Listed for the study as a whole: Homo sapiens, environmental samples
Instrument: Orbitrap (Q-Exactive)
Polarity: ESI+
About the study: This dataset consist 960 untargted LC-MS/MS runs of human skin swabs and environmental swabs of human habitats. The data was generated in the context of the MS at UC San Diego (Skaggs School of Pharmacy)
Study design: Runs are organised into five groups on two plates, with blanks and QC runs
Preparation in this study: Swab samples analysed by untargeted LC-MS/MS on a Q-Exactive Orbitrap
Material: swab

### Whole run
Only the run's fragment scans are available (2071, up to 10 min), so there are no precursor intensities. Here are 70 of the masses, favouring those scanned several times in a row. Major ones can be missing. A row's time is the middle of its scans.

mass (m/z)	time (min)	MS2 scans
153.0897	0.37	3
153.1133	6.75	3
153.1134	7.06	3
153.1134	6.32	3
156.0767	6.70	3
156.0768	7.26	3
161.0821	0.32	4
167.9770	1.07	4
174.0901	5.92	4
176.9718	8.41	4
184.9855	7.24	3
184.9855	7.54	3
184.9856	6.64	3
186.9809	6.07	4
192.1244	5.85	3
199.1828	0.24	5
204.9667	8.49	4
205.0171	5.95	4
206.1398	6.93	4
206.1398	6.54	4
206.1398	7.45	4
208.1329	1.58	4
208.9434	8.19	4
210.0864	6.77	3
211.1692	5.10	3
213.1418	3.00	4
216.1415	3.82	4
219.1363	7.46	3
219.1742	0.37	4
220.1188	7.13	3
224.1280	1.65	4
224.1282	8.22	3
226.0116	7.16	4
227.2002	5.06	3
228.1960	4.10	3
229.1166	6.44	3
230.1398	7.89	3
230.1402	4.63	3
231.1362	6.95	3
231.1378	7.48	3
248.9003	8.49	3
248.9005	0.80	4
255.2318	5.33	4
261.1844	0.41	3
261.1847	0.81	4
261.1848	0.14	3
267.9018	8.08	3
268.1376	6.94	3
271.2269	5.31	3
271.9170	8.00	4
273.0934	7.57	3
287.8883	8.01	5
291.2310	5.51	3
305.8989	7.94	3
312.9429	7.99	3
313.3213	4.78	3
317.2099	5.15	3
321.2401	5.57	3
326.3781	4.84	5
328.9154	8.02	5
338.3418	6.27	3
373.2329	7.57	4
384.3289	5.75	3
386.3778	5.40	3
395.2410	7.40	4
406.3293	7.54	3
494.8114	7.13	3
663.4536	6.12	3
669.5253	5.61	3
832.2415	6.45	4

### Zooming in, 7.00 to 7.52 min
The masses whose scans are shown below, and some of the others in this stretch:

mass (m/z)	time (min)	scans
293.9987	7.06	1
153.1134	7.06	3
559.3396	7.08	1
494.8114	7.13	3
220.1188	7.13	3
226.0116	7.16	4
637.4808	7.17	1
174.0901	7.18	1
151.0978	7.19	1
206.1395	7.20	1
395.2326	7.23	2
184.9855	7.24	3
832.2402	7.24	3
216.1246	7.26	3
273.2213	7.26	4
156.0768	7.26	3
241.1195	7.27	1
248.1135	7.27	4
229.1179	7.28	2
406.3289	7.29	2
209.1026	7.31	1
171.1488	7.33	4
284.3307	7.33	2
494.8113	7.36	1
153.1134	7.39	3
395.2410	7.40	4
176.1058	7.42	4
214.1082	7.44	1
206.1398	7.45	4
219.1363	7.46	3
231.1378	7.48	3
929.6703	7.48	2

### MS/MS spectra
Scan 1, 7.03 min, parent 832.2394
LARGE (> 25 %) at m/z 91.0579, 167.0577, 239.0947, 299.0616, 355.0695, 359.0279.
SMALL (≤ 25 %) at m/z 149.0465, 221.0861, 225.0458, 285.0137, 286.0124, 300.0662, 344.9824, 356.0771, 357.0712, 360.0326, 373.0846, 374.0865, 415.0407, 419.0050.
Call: Likely siloxane background ion. Confidence 0.95.

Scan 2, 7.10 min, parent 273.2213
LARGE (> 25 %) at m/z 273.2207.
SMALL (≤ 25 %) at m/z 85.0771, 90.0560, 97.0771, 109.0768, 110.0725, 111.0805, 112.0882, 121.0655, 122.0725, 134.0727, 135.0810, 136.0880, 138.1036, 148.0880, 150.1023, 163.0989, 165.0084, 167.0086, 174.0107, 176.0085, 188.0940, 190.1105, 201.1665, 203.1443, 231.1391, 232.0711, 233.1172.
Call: Tentative composition C19H29O+. A better scan would help confirm this.

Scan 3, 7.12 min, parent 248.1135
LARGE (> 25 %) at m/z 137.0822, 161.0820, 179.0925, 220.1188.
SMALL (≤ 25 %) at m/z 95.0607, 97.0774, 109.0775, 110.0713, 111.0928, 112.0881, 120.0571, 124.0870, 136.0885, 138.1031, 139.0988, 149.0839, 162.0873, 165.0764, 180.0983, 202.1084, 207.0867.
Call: Tentative composition C11H14N5O2+. Confidence 0.61.
Annotated peaks:
202.1084 C10H12N5+ (loss of CH2O2)
179.0925 C8H11N4O+ (loss of C3H3NO)
161.0820 C8H9N4+ (loss of C3H5NO2)
137.0822 C6H9N4+ (loss of C5H5NO2)
124.0870 C6H10N3+ (loss of C5H4N2O2)
112.0881 C5H10N3+ (loss of C6H4N2O2)
111.0928 C6H11N2+ (loss of C5H3N3O2)
110.0713 C5H8N3+ (loss of C6H6N2O2)
95.0607 C5H7N2+ (loss of C6H7N3O2)

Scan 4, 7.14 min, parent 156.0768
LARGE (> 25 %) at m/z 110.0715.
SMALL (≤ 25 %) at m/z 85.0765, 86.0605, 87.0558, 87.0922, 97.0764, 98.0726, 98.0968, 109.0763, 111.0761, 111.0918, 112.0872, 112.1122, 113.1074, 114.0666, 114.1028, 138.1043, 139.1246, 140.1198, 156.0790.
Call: [M+H]+ of C6H9N3O2; best candidate, uncertain: histidine, NC(Cc1c[nH]cn1)C(=O)O. Confidence 0.54.
Annotated peaks:
156.0790 C6H10N3O2+ (precursor)
114.0666 C4H8N3O+ (loss of C2H2O)
112.0872 C5H10N3+ (loss of CO2)
110.0715 C5H8N3+ (loss of CH2O2)
97.0764 C5H9N2+ (loss of CHNO2)
87.0558 C3H7N2O+ (loss of C3H3NO)
85.0765 C4H9N2+ (loss of C2HNO2)
Chance of each structure for C6H9N3O2 [M+H]+:
histidine, NC(Cc1c[nH]cn1)C(=O)O (0.54)
none of these (0.46)

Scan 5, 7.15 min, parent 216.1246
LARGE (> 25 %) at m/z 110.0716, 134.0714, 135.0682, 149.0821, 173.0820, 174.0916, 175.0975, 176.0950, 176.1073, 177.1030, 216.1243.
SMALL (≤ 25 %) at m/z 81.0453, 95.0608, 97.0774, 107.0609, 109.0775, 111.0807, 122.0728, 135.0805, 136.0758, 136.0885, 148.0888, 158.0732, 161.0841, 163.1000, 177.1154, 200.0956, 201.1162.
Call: The ion is C11H14N5+. A better scan would help confirm this.

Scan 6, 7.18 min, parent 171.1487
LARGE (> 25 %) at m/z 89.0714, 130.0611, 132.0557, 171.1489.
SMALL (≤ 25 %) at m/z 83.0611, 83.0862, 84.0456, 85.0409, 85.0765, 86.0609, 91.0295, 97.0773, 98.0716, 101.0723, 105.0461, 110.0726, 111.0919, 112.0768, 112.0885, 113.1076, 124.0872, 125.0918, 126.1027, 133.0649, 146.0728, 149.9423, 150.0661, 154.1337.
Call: Tentative composition C9H19N2O+. A better scan would help confirm this.

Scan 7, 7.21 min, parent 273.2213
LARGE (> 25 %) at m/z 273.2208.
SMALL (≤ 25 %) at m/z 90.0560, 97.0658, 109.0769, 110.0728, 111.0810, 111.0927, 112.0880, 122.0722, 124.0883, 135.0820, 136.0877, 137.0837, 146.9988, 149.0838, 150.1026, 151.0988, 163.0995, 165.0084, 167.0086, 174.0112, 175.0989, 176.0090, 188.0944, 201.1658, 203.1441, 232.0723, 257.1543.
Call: Tentative composition C19H29O+. A better scan would help confirm this.

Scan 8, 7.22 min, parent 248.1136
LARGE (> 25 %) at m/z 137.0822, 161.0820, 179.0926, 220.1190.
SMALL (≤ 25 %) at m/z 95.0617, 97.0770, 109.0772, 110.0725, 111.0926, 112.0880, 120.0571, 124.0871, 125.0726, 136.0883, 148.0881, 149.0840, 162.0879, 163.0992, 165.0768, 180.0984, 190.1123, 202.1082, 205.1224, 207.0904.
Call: Formula candidates: C11H14N5O2+ 0.11. Precursor loses CO to 220.1190, CH2O2 to 202.1082. By mass alone: 124.0871 C6H10N3+.

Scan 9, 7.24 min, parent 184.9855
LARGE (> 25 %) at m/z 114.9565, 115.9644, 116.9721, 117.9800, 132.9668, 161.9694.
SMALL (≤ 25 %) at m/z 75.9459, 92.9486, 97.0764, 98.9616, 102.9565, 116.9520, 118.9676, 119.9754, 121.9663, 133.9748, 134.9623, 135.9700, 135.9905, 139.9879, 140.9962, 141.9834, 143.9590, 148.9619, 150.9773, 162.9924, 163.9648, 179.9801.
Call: Likely inorganic or metal-containing ion. Confidence 0.80.

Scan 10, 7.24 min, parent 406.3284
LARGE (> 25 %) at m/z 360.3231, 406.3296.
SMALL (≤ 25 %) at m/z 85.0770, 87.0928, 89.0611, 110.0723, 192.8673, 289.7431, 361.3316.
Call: Tentative composition C23H45NNaO3+. A better scan would help confirm this. Confidence 0.90.
Annotated peaks:
406.3296 C23H45NNaO3+ (precursor)
360.3231 C22H43NNaO+ (loss of CH2O2)
Chance of each structure for C23H45NO3 [M+Na]+:
Serinolamide A, CCCCCCCCCCCCCC=CCCC(=O)N(C)C(CO)COC (0.11)
11-(dodecanoylamino)undecanoic acid, CCCCCCCCCCCC(=O)NCCCCCCCCCCC(=O)O (0.03)
none of these (0.86)

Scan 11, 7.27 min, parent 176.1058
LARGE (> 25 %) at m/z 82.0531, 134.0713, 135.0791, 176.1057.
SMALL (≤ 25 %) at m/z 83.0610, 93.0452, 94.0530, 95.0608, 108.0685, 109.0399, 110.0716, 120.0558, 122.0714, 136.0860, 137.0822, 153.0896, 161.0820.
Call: By mass alone: 134.0713 C7H8N3+, 120.0558 C6H6N3+.

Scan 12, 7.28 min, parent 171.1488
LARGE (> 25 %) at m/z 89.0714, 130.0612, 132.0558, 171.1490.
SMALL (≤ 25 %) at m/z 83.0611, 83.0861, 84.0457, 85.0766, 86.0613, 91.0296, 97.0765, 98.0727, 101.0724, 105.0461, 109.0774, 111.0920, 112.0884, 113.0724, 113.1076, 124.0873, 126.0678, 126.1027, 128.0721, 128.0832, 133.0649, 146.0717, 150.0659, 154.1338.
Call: Tentative composition C9H19N2O+. A better scan would help confirm this.

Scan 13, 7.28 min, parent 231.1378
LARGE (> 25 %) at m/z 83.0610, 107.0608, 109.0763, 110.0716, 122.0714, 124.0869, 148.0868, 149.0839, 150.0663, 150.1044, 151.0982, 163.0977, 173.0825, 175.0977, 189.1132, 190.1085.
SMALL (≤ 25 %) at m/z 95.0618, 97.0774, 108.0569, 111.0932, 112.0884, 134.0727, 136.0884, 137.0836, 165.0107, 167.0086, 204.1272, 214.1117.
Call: Precursor loses NH3 to 214.1117, HCN to 204.1272. By mass alone: 124.0869 C6H10N3+, 110.0716 C5H8N3+, 109.0763 C6H9N2+, 83.0610 C4H7N2+.

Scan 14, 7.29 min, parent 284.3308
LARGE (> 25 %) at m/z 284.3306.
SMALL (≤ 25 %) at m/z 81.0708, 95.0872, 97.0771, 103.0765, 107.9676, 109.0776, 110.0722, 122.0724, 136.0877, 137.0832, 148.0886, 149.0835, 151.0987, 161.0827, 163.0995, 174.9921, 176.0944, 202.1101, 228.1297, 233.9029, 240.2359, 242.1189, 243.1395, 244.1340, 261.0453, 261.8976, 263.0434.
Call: The ion is C19H42N+. A better scan would help confirm this.

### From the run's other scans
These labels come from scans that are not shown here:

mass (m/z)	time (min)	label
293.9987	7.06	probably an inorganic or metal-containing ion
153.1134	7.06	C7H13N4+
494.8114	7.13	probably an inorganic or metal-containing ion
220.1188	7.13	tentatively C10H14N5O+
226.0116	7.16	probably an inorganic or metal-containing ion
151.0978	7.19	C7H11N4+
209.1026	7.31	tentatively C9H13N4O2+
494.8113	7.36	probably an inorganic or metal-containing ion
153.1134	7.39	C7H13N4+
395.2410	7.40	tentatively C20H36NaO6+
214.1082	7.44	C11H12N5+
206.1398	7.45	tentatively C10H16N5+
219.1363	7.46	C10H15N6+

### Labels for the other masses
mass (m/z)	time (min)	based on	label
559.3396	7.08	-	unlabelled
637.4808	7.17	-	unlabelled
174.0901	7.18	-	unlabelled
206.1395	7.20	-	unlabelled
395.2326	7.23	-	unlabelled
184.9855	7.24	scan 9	probably an inorganic or metal-containing ion
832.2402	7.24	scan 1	probably a siloxane background ion
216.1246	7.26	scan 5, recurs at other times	probably C11H14N5+ (perhaps background, or a peak's tail)
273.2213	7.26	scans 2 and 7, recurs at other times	tentatively C19H29O+ (perhaps background, or a peak's tail)
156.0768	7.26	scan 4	tentatively histidine, C6H9N3O2 [M+H]+
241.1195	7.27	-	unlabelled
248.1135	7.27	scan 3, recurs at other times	tentatively C11H14N5O2+ (perhaps background, or a peak's tail)
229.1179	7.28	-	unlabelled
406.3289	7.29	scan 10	tentatively C23H45NNaO3+
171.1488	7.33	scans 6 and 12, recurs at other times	tentatively C9H19N2O+ (perhaps background, or a peak's tail)
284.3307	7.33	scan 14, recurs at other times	probably C19H42N+ (perhaps background, or a peak's tail)
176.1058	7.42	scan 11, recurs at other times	unlabelled (perhaps background, or a peak's tail)
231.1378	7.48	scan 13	unlabelled
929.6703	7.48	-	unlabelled